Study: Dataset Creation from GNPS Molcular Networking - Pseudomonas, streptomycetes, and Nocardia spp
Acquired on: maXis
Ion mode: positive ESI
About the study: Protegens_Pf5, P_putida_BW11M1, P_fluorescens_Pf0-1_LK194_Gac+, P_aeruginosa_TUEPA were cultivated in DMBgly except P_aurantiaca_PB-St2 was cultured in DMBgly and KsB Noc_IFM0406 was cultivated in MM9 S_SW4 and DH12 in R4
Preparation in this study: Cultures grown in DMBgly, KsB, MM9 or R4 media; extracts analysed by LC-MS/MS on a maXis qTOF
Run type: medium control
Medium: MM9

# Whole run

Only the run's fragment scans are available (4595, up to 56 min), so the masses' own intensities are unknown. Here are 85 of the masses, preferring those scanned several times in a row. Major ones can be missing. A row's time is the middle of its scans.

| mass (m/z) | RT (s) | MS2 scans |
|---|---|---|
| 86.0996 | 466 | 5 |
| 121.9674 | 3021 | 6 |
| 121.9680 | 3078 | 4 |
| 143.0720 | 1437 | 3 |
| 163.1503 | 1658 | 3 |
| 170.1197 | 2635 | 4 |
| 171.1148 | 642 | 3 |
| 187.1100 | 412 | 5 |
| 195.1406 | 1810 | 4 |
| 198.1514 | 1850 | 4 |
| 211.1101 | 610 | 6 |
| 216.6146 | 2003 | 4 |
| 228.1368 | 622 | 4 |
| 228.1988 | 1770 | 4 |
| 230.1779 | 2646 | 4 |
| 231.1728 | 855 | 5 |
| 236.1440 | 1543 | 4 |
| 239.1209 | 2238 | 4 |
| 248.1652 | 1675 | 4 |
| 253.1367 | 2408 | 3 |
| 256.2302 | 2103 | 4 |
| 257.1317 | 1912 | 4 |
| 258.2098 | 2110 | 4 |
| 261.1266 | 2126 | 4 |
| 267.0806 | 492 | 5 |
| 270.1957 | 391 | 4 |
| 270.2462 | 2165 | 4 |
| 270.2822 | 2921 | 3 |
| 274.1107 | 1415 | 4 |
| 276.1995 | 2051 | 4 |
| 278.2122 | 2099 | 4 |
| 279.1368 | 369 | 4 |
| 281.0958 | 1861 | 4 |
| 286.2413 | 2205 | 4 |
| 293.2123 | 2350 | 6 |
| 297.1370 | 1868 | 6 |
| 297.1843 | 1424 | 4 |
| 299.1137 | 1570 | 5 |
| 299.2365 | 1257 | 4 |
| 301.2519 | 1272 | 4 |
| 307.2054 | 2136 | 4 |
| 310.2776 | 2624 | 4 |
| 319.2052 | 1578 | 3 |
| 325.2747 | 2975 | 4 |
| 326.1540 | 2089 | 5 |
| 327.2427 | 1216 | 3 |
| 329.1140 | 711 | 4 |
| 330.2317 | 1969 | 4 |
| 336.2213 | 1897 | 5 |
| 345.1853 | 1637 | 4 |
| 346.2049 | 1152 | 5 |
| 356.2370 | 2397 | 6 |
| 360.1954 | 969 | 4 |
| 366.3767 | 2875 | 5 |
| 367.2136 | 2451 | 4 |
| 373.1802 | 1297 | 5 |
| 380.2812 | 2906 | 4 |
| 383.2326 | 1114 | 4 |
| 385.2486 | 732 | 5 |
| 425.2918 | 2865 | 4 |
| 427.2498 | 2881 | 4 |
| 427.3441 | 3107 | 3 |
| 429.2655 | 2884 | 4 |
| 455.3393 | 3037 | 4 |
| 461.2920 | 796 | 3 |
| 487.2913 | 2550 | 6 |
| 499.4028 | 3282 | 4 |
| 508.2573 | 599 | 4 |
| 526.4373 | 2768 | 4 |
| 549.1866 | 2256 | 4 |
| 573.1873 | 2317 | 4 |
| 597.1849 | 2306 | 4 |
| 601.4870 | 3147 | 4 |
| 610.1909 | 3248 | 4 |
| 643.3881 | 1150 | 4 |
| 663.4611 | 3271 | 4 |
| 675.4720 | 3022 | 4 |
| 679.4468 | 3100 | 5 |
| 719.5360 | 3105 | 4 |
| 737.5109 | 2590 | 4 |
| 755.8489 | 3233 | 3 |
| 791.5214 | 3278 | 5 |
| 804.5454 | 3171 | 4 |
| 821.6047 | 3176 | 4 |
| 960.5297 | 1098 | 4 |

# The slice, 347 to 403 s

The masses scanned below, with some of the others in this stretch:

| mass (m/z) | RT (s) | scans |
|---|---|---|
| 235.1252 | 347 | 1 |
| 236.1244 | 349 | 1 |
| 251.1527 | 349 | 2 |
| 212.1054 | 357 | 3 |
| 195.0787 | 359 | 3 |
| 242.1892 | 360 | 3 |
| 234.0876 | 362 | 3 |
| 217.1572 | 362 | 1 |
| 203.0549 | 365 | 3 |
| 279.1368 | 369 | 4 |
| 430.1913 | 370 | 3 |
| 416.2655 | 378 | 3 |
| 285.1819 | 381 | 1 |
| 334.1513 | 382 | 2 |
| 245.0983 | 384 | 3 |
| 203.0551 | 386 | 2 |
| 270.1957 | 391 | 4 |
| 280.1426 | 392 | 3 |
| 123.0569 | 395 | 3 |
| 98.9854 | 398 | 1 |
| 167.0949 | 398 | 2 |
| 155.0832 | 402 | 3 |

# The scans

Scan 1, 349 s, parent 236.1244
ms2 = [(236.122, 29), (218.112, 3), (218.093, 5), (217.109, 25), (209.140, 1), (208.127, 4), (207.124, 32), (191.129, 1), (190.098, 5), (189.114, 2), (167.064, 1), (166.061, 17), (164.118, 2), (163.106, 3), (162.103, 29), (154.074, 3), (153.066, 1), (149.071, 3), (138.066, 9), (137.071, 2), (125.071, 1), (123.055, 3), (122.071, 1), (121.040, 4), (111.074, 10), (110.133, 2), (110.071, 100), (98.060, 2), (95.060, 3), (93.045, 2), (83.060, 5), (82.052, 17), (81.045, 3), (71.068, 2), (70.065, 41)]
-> Likely Cyclo(his-pro), O=C1C(Cc2cnc[nH]2)N=C(O)C2CCCN12 (C11H14N4O2, [M+H]+). Likely class: Carboxylic acids and derivatives. The selected precursor is its M+1 isotope peak.

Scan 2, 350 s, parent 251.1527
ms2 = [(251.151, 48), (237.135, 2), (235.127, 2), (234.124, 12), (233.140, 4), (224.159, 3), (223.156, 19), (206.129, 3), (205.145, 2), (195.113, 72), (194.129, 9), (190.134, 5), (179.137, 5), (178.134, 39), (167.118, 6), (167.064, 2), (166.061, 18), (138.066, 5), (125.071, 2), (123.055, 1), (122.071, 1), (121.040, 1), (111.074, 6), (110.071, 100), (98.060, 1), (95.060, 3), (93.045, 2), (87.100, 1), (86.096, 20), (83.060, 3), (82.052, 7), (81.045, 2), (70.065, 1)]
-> Ion formula C12H19N4O2+; adduct and structure open.
Assigned peaks:
- 86.096 C5H12N+
- 110.071 C5H8N3+
- 138.066 C6H8N3O+
- 166.061 C7H8N3O2+ loss of C5H11N
- 167.118 C9H15N2O+ loss of C3H4N2O
- 178.134 C10H16N3+ loss of C2H3NO2
- 190.134 C11H16N3+ loss of CH3NO2
- 194.129 C10H16N3O+ loss of C2H3NO
- 195.113 C10H15N2O2+ loss of C2H4N2
- 223.156 C11H19N4O+ loss of CO
- 233.140 C12H17N4O+ loss of H2O
- 234.124 C12H16N3O2+ loss of NH3
- 251.151 C12H19N4O2+ (precursor)

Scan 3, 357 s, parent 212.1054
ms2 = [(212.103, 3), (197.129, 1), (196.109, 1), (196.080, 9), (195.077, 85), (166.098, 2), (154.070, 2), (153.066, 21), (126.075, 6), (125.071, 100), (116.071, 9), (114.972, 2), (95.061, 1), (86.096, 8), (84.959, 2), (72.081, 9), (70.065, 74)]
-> C9H14N3O3+; most likely C9H13N3O3 as [M+H]+. No structure assigned.
Assigned peaks:
- 70.065 C4H8N+
- 72.081 C4H10N+
- 86.096 C5H12N+
- 116.071 C5H10NO2+ loss of C4H4N2O
- 125.071 C6H9N2O+ loss of C3H5NO2
- 153.066 C7H9N2O2+ loss of C2H5NO
- 195.077 C9H11N2O3+ loss of NH3
- 212.103 C9H14N3O3+ (precursor)
Candidates for C9H13N3O3 [M+H]+, with the chance of each:
- NC(=O)CC1NC(=O)C2CCCN2C1=O (in silico) (0.12)
- not listed (0.88)

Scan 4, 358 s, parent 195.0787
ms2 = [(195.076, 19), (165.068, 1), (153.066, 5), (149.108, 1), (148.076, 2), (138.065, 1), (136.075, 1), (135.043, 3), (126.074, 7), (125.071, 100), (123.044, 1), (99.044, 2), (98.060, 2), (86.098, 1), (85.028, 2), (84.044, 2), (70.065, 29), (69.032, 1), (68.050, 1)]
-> Comes out with scan 3, and the two masses fit one molecule, C9H13N3O3, as [M+H]+ there and [M+H-NH3]+ here. Without that clue: Tentatively O=C(O)CC1NC(=O)C2CCCN2C1=O or a related isomer (C9H12N2O4, [M+H-H2O]+).
Assigned peaks:
- 70.065 C4H8N+
- 125.071 C6H9N2O+ loss of C3H2O2
- 153.066 C7H9N2O2+ loss of C2H2O
- 195.076 C9H11N2O3+ (precursor)

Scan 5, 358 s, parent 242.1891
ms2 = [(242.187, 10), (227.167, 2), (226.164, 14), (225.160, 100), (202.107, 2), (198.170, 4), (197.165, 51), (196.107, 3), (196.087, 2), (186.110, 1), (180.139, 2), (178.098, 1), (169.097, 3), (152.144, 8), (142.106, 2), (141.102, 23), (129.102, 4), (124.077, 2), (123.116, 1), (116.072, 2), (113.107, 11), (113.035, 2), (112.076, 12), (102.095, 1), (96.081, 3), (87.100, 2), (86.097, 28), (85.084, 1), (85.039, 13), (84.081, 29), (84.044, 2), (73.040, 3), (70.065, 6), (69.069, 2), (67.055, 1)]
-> C12H24N3O2+; most likely C12H23N3O2 as [M+H]+. No structure assigned.
Assigned peaks:
- 70.065 C4H8N+
- 84.081 C5H10N+
- 85.039 C3H5N2O+
- 86.097 C5H12N+
- 112.076 C6H10NO+
- 113.107 C6H13N2+
- 129.102 C6H13N2O+
- 141.102 C7H13N2O+
- 152.144 C10H18N+ loss of C2H6N2O2
- 197.165 C11H21N2O+ loss of CH3NO
- 225.160 C12H21N2O2+ loss of NH3
- 242.187 C12H24N3O2+ (precursor)
Candidates for C12H23N3O2 [M+H]+, with the chance of each:
- 3-(4-aminobutyl)-6-(2-methylpropyl)piperazine-2,5-dione, CC(C)CC1NC(=O)C(CCCCN)NC1=O (0.23)
- 3-(4-aminobutyl)-6-[(2S)-butan-2-yl]piperazine-2,5-dione, CCC(C)C1NC(=O)C(CCCCN)NC1=O (in silico) (0.10)
- not listed (0.67)

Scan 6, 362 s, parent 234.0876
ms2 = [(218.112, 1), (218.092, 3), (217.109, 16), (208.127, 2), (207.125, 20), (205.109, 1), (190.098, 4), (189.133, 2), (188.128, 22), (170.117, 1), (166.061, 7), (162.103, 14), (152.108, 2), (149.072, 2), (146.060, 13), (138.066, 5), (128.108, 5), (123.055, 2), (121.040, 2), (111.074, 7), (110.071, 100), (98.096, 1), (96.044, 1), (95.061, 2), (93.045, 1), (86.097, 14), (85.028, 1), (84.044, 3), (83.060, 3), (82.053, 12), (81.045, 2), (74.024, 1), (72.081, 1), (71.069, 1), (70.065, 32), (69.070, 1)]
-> Elutes with scan 3, and together they fit one molecule, C9H13N3O3, as [M+H]+ there and [M+Na]+ here. The ion is then C9H13N3NaO3+.
Assigned peaks:
- 70.065 C4H8N+
- 86.097 C5H12N+
- 110.071 C5H8N3+
- 138.066 C6H8N3O+ loss of C3H5NaO2
- 146.060 C9H8NO+
- 166.061 C7H8N3O2+ loss of C2H5NaO

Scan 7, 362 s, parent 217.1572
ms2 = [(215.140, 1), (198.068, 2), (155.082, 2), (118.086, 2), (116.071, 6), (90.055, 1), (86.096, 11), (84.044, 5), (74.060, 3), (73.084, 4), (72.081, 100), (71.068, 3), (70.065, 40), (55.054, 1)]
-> C10H21N2O3+; most likely C10H20N2O3 as [M+H]+. No structure assigned.
Assigned peaks:
- 70.065 C4H8N+
- 72.081 C4H10N+
- 84.044 C4H6NO+
- 86.096 C5H12N+
- 116.071 C5H10NO2+
Candidates for C10H20N2O3 [M+H]+, with the chance of each:
- Valylvaline, CC(C)C(N)C(=O)NC(C(=O)O)C(C)C (0.16)
- not listed (0.84)

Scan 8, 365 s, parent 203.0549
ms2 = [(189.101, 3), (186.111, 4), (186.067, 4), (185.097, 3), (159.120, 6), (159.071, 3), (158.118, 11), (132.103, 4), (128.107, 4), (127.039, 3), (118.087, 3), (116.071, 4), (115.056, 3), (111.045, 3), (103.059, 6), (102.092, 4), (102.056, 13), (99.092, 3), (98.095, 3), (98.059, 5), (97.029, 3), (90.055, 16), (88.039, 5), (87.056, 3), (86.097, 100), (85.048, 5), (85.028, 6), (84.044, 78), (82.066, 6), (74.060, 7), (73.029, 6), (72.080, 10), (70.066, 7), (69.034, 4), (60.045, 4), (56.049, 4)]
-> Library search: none. No confident formula. Small ions: 85.028 C4H5O2+, 84.044 C4H6NO+.

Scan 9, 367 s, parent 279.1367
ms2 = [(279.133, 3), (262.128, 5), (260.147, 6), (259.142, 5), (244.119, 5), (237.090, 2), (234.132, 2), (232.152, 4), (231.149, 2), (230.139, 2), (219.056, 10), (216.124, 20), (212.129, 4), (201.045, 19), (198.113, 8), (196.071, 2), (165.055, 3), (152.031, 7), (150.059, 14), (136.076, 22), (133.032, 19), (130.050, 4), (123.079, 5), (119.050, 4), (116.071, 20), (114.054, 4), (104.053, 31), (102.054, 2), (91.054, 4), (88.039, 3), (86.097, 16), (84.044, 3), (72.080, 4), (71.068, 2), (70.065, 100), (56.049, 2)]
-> C14H19N2O4+; most likely C14H18N2O4 as [M+H]+. No structure assigned.
Assigned peaks:
- 70.065 C4H8N+
- 86.097 C5H12N+
- 91.054 C7H7+
- 116.071 C5H10NO2+
- 130.050 C5H8NO3+
- 136.076 C8H10NO+
- 198.113 C10H16NO3+ loss of C4H3NO
- 279.133 C14H19N2O4+ (precursor)

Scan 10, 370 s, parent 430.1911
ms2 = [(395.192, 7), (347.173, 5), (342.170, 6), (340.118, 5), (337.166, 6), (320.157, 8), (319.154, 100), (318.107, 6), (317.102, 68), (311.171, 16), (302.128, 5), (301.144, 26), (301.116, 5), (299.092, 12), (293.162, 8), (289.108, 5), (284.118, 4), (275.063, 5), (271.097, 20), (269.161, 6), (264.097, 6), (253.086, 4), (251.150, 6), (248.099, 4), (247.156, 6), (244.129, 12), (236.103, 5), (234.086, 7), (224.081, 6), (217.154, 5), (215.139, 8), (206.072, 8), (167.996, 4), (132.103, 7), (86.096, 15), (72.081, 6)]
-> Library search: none. No confident formula. Losses from the precursor: C5H7NO3 to 301.144. Small ions: 132.103 C6H14NO2+, 86.096 C5H12N+, 72.081 C4H10N+.

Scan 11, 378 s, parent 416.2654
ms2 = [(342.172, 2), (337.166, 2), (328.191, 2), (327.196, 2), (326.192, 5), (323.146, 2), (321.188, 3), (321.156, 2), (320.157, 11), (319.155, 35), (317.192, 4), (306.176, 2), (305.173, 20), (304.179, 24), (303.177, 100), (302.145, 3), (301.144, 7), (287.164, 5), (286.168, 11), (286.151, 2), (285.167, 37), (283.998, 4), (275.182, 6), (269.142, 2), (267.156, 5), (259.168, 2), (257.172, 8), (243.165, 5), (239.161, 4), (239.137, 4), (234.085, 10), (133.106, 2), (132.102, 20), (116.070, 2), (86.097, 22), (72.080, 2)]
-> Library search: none. No confident formula. Small ions: 132.102 C6H14NO2+, 86.097 C5H12N+.

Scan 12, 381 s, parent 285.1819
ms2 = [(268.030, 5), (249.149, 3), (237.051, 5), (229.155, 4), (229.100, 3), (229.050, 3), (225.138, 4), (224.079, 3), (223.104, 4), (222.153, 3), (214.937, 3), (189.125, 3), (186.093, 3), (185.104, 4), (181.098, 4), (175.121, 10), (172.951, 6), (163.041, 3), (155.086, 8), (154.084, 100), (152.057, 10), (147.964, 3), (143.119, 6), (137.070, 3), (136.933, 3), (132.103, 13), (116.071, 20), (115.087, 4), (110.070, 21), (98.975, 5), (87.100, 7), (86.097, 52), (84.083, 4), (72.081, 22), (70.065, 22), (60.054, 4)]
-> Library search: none. No confident formula. Small ions: 116.071 C5H10NO2+, 86.097 C5H12N+, 72.081 C4H10N+, 70.065 C4H8N+.

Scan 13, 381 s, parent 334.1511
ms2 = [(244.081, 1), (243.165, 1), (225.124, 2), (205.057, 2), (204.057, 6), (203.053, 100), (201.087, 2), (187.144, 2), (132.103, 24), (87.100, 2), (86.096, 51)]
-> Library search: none. Candidate ion formulas, none certain: C18H24NO3S+ 0.23. Small ions: 132.103 C6H14NO2+, 86.096 C5H12N+.

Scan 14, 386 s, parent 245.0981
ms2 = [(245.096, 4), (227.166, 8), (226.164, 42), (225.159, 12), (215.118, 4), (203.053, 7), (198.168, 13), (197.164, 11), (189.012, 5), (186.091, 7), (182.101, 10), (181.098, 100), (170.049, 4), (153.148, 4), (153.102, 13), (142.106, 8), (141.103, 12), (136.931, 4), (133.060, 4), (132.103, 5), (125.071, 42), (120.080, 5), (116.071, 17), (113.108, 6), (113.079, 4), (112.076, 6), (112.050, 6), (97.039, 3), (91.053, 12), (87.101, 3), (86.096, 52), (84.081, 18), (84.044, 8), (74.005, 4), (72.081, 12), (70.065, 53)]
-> C10H17N2O3S+; most likely C10H16N2O3S as [M+H]+. No structure assigned.
Assigned peaks:
- 70.065 C4H8N+
- 72.081 C4H10N+
- 84.044 C4H6NO+
- 84.081 C5H10N+
- 86.096 C5H12N+
- 112.076 C6H10NO+
- 113.108 C6H13N2+
- 116.071 C5H10NO2+
- 120.080 C8H10N+
- 125.071 C6H9N2O+
- 132.103 C6H14NO2+
- 141.103 C7H13N2O+
- 153.102 C8H13N2O+ loss of C2H4O2S
- 181.098 C9H13N2O2+ loss of CH4OS
- 245.096 C10H17N2O3S+ (precursor)
Candidates for C10H16N2O3S [M+H]+, with the chance of each:
- Cyclo(L-Pro-OMet), C[S+]([O-])CCC1NC(=O)C2CCCN2C1=O (0.49)
- not listed (0.51)

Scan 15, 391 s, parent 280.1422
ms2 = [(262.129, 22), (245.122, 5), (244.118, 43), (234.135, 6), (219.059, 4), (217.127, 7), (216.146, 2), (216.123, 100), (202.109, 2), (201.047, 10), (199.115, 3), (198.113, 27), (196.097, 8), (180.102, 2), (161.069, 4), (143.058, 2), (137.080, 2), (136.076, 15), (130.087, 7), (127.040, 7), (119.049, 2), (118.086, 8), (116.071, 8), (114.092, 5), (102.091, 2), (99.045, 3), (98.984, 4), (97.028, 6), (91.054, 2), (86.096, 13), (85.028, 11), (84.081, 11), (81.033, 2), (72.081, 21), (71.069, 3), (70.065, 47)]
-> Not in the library, but it fragments like a known compound (CC(C)(C)C(N)C(=O)OCC(=O)C(O)C(O)C(O)CO) offset by -14.0157 = -CH2. That gives C11H21NO7 ([M+H]+). The formula is firmer than the structure.
Assigned peaks:
- 70.065 C4H8N+
- 72.081 C4H10N+
- 84.081 C5H10N+
- 85.028 C4H5O2+
- 86.096 C5H12N+
- 97.028 C5H5O2+
- 102.091 C5H12NO+
- 114.092 C6H12NO+
- 118.086 C5H12NO2+
- 130.087 C6H12NO2+
- 196.097 C10H14NO3+
- 198.113 C10H16NO3+
- 216.123 C10H18NO4+ loss of CH2O2 + H2O
- 244.118 C11H18NO5+ loss of 2 H2O
- 262.129 C11H20NO6+ loss of H2O

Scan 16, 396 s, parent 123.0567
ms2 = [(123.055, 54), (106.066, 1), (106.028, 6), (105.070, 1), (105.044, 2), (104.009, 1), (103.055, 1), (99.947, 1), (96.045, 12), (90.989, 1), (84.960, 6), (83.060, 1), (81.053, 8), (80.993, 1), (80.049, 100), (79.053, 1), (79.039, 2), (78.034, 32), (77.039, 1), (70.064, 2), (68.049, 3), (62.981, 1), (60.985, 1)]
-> Likely Nicotinamide, NC(=O)c1cccnc1 (C6H6N2O, [M+H]+).
Assigned peaks:
- 78.034 C5H4N+ loss of CH3NO
- 80.049 C5H6N+ loss of HNCO
- 96.045 C5H6NO+ loss of HCN
- 106.028 C6H4NO+ loss of NH3
- 123.055 C6H7N2O+ (precursor)
Candidates for C6H6N2O [M+H]+, with the chance of each:
- Nicotinamide, NC(=O)c1cccnc1 (0.89)
- not listed (0.11)

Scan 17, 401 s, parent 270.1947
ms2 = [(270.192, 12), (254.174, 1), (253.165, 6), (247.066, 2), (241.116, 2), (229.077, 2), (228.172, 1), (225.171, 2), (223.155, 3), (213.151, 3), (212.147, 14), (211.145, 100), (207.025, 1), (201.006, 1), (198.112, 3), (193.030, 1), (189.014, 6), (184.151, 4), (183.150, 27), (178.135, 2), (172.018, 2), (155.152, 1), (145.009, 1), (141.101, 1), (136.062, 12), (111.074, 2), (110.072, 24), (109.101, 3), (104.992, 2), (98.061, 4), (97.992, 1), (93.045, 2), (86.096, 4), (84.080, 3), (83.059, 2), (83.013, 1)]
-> C12H24N5O2+; most likely C12H23N5O2 as [M+H]+. No structure assigned. Likely class: Carboxylic acids and derivatives.
Assigned peaks:
- 86.096 C5H12N+
- 110.072 C5H8N3+
- 136.062 C5H6N5+
- 183.150 C10H19N2O+ loss of C2H5N3O
- 211.145 C11H19N2O2+ loss of CH5N3
- 270.192 C12H24N5O2+ (precursor)
Candidates for C12H23N5O2 [M+H]+, with the chance of each:
- cyclo(L-Leu-Arg), CC(C)CC1NC(=O)C(CCCNC(=N)N)NC1=O (0.19)
- CCC(C)C1NC(=O)C(CCCNC(=N)N)NC1=O (in silico) (0.08)
- not listed (0.73)

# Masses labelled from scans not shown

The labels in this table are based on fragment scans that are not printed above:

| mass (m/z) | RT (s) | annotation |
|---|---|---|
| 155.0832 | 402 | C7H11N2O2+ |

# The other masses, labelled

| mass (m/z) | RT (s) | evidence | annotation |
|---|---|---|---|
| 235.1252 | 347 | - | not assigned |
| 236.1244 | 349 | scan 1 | perhaps an isotope peak of C11H15N4O2+ |
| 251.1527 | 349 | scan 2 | C12H19N4O2+ |
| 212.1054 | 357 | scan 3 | probably C9H13N3O3 [M+H]+ |
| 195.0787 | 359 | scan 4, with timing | tentatively O=C(O)CC1NC(=O)C2CCCN2C1=O or an isomer, C9H12N2O4 [M+H-H2O]+, though it may just be [M+H-NH3]+ of the molecule that gives 212.1054 (C9H13N3O3) |
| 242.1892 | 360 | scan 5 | probably C12H23N3O2 [M+H]+ |
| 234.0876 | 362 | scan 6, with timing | probably [M+Na]+ of the molecule that gives 212.1054 (C9H13N3O3) |
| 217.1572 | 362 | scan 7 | probably C10H20N2O3 [M+H]+ |
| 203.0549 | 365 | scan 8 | not assigned |
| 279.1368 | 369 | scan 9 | probably C14H18N2O4 [M+H]+ |
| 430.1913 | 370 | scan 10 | not assigned |
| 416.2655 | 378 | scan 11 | not assigned |
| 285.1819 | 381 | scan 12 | not assigned |
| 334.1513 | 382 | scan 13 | not assigned |
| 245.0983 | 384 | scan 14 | probably C10H16N2O3S [M+H]+ |
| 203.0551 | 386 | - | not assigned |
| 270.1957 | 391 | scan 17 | probably C12H23N5O2 [M+H]+ |
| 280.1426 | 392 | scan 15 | probably C11H21NO7 [M+H]+ |
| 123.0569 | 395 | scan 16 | likely Nicotinamide, C6H6N2O [M+H]+ |
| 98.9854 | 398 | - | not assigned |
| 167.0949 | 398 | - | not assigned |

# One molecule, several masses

- At 357 s, 2 masses probably come from one molecule, C9H13N3O3: 212.1054 [M+H]+ and 234.0876 [M+Na]+.